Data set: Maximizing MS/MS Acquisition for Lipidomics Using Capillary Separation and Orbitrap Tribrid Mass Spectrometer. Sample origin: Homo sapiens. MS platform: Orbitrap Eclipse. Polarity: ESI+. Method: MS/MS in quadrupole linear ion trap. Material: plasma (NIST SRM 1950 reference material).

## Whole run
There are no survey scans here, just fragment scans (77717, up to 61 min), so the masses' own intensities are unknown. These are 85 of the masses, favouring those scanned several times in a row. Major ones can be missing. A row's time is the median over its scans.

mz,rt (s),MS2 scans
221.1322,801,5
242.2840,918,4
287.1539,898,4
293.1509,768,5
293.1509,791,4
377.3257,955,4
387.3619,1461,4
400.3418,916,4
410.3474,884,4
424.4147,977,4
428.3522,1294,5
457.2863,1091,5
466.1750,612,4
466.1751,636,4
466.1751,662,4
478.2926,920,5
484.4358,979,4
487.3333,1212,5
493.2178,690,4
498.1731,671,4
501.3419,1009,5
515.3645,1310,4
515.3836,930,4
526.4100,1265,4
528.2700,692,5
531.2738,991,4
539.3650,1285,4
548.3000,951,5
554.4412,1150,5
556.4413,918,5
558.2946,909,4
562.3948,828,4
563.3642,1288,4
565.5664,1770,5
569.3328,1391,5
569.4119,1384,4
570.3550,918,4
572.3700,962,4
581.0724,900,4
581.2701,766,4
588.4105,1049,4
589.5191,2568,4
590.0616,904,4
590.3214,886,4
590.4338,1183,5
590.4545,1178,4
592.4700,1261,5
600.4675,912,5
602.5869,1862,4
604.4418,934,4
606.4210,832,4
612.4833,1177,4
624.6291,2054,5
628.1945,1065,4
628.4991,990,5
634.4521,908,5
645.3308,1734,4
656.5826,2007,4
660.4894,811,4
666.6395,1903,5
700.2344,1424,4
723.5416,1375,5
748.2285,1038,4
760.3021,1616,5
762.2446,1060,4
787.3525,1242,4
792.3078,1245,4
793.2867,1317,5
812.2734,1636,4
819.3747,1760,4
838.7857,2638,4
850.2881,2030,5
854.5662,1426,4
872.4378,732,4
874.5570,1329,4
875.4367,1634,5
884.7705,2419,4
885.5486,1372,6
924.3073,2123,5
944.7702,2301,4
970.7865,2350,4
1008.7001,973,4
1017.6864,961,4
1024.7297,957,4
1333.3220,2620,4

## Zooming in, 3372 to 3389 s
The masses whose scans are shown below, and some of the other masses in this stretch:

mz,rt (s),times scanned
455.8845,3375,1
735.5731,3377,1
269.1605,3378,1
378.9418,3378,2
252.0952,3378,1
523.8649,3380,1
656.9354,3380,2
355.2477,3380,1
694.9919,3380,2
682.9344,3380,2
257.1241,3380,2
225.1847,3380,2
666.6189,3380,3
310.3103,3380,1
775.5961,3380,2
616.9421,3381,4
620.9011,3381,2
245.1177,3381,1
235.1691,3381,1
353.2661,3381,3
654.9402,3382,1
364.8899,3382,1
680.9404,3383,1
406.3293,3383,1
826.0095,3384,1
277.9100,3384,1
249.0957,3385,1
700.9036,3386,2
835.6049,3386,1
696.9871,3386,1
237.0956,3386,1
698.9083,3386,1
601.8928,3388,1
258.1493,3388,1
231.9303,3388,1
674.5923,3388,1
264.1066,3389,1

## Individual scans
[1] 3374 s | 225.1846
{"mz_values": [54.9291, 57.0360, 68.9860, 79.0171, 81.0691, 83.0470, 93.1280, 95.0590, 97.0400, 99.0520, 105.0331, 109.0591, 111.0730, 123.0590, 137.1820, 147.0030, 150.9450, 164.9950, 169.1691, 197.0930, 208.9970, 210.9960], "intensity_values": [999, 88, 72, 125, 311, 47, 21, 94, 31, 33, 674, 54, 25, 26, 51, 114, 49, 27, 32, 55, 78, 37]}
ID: No annotation.

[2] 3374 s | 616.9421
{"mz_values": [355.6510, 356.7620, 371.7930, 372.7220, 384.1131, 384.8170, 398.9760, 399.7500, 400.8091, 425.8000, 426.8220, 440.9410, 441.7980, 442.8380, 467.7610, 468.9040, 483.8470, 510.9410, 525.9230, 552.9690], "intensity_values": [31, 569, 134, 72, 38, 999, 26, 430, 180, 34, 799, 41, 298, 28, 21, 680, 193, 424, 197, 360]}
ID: Reads as inorganic or metal-containing ion. Estimated probability 0.65.

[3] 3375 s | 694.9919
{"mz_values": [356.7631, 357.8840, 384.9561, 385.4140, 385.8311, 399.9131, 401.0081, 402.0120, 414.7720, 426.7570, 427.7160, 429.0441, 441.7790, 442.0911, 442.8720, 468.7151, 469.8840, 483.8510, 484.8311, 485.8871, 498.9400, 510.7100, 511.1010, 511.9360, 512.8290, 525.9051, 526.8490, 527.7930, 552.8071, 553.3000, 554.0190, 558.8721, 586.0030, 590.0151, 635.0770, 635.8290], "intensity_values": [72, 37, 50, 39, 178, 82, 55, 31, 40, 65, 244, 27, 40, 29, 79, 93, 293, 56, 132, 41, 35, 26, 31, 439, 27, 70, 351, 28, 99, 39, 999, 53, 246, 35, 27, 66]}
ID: Reads as inorganic or metal-containing ion. Estimated probability 0.65.

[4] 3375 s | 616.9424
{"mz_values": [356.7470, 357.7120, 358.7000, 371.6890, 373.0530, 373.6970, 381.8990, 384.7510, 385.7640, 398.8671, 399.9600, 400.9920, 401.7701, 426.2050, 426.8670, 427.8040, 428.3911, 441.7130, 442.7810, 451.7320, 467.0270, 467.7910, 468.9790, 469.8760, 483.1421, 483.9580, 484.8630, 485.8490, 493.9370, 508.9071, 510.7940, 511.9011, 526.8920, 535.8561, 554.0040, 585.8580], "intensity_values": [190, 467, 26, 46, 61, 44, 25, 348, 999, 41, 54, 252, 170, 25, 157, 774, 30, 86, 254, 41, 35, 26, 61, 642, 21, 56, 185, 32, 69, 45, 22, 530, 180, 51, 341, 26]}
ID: Reads as inorganic or metal-containing ion. Estimated probability 0.65.

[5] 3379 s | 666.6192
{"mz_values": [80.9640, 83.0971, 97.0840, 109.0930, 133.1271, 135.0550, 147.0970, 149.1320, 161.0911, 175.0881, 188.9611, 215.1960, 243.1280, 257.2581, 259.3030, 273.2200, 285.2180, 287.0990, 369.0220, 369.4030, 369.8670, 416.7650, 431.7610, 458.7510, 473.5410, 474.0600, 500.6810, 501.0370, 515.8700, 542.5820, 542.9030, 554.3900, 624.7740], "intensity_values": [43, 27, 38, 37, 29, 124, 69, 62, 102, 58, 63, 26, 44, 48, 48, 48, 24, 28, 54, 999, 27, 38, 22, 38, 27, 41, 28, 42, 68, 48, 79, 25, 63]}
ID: Unassigned.

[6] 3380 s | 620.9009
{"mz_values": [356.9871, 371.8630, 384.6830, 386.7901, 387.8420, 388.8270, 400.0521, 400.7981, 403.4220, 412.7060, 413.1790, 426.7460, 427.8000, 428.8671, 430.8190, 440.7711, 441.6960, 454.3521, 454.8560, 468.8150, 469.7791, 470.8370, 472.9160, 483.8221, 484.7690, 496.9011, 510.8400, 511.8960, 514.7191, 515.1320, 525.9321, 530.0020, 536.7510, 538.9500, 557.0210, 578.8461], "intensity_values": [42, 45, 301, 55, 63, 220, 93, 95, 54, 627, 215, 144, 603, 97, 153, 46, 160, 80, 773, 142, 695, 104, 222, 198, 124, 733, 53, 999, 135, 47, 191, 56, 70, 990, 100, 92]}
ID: Reads as inorganic or metal-containing ion. Estimated probability 0.65.

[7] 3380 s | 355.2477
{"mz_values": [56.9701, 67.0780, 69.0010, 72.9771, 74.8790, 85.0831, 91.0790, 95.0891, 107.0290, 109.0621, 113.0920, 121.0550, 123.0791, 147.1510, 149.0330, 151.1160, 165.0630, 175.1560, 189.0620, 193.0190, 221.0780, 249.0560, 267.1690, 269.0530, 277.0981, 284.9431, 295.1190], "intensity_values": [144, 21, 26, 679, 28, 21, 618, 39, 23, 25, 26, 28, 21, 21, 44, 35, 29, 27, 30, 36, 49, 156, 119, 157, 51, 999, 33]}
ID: Best ion formula, uncertain: C20H35O5+. This ion alone may not settle the call. Much of the strong signal is not assigned to this ion.

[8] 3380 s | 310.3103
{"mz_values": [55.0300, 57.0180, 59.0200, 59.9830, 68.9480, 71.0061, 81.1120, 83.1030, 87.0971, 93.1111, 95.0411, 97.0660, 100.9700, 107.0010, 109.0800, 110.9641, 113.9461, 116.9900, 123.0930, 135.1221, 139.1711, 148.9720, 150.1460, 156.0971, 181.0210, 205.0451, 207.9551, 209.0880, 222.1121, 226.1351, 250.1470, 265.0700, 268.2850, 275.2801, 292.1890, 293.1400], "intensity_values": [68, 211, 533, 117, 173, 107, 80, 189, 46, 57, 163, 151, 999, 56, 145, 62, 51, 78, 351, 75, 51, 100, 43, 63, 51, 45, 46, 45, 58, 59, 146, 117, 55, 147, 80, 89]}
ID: Best ion formula, uncertain: C20H40NO+. Much of the strong signal is not assigned to this ion.

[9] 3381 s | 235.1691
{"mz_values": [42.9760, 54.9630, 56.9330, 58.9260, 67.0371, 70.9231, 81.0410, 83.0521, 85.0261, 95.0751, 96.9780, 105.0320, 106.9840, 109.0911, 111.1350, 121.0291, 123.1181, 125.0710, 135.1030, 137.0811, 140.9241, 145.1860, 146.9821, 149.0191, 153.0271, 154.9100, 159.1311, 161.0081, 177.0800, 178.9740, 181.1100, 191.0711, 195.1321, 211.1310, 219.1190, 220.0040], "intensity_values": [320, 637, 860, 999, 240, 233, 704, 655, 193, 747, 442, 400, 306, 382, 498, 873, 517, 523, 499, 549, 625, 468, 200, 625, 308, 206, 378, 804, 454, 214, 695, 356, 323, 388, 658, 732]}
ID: Best ion formula, uncertain: C15H23O2+. Much of the strong signal is not assigned to this ion.

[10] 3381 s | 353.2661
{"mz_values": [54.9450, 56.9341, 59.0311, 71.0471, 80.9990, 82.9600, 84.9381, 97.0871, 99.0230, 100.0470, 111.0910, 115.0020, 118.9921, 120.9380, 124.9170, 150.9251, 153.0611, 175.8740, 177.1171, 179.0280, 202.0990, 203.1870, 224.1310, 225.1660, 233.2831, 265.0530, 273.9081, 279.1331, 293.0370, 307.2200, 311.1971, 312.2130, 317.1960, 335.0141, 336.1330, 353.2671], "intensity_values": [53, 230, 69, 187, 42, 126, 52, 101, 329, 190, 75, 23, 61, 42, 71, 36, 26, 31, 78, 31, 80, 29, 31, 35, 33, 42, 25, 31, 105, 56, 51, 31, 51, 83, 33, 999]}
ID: No confident match or formula.

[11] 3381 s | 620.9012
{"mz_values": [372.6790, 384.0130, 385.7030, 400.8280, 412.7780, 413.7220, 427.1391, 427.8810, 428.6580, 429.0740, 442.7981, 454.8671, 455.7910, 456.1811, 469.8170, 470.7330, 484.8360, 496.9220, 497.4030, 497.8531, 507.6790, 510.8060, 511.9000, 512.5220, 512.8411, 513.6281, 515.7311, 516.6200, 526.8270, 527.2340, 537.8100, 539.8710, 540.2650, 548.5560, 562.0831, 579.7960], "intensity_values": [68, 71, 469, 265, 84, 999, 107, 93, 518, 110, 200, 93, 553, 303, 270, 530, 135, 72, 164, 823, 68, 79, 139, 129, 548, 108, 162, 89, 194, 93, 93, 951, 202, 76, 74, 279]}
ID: Reads as inorganic or metal-containing ion. Estimated probability 0.65.

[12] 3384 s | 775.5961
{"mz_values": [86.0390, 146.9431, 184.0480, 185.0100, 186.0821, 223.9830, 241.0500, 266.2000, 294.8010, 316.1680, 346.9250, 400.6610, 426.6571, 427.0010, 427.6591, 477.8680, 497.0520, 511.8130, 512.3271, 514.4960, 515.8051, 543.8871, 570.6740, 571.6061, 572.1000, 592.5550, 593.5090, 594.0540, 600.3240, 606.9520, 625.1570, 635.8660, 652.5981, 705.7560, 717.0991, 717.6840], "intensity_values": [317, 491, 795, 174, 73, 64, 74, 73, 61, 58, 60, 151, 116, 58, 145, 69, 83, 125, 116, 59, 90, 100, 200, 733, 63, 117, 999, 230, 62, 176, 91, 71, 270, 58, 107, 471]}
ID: Best ion formula, uncertain: C42H84N2O8P+.

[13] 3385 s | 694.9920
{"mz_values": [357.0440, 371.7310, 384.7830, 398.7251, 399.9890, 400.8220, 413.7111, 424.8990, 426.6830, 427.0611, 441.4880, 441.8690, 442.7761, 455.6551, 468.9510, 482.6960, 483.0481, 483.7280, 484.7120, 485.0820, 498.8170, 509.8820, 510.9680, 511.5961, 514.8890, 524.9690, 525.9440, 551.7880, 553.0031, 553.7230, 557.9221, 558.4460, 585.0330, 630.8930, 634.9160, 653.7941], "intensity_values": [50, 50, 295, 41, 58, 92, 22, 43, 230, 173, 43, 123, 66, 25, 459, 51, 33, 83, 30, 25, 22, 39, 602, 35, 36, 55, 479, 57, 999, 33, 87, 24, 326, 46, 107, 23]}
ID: Reads as inorganic or metal-containing ion. Estimated probability 0.65.

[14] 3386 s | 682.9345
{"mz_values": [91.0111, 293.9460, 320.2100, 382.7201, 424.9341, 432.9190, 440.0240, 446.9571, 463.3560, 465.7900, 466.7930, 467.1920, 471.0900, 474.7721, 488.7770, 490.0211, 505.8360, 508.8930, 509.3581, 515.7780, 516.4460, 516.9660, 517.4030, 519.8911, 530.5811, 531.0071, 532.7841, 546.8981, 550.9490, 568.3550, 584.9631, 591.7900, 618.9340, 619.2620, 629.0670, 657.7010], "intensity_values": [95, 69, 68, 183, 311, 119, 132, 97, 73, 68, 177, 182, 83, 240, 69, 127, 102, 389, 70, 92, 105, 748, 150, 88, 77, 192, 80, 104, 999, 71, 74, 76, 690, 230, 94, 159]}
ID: Reads as inorganic or metal-containing ion. Estimated probability 0.65.

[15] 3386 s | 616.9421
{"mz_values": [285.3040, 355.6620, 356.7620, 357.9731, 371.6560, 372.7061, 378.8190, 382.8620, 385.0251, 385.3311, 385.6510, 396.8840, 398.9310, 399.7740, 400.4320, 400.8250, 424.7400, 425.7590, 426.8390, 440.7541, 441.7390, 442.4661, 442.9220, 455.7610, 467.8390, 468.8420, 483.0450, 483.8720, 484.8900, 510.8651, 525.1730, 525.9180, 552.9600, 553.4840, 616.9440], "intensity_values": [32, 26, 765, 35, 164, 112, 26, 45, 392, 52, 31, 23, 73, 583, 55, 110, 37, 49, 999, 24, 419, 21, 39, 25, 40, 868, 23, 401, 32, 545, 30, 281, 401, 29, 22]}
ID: Reads as inorganic or metal-containing ion. Estimated probability 0.65.

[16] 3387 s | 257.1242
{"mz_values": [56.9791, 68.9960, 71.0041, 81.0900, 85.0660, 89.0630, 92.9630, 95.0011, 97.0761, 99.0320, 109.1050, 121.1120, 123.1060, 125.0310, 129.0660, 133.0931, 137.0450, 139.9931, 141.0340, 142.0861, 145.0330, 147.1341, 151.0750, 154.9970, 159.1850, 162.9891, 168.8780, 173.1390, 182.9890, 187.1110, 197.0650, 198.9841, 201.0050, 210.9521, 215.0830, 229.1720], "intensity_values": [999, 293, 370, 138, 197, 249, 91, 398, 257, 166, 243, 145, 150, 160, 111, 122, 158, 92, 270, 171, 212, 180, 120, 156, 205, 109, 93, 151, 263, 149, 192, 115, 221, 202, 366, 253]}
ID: No confident match or formula.

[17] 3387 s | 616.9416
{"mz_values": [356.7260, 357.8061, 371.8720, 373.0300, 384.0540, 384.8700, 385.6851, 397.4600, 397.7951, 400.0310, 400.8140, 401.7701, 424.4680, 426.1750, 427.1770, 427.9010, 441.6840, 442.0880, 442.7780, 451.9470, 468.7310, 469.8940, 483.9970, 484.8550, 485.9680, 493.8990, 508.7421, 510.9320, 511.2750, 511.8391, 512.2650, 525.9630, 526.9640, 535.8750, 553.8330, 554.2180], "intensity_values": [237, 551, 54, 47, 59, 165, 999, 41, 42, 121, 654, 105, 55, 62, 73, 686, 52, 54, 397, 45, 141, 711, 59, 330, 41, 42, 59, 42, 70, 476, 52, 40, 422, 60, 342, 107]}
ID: Reads as inorganic or metal-containing ion. Estimated probability 0.65.

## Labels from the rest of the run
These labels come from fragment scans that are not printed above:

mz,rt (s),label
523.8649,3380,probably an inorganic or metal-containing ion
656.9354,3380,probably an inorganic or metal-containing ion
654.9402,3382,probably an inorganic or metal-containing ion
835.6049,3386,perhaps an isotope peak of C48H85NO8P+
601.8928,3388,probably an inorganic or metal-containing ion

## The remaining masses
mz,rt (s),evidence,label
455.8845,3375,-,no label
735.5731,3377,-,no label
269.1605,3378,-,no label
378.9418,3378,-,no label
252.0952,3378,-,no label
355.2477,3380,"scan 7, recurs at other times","tentatively C20H35O5+ (the spectrum may be mixed) (perhaps background, or a peak's tail)"
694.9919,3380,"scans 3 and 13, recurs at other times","probably an inorganic or metal-containing ion (perhaps background, or a peak's tail)"
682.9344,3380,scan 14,probably an inorganic or metal-containing ion
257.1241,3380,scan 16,no label
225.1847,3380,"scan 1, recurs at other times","no label (perhaps background, or a peak's tail)"
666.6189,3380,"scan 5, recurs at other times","no label (perhaps background, or a peak's tail)"
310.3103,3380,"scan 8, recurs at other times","tentatively C20H40NO+ (the spectrum may be mixed) (perhaps background, or a peak's tail)"
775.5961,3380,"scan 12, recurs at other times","tentatively C42H84N2O8P+ (perhaps background, or a peak's tail)"
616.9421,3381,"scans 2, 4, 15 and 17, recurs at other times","probably an inorganic or metal-containing ion (perhaps background, or a peak's tail)"
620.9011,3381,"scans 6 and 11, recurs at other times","probably an inorganic or metal-containing ion (perhaps background, or a peak's tail)"
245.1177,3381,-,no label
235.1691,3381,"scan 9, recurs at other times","tentatively C15H23O2+ (the spectrum may be mixed) (perhaps background, or a peak's tail)"
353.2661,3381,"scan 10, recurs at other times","no label (perhaps background, or a peak's tail)"
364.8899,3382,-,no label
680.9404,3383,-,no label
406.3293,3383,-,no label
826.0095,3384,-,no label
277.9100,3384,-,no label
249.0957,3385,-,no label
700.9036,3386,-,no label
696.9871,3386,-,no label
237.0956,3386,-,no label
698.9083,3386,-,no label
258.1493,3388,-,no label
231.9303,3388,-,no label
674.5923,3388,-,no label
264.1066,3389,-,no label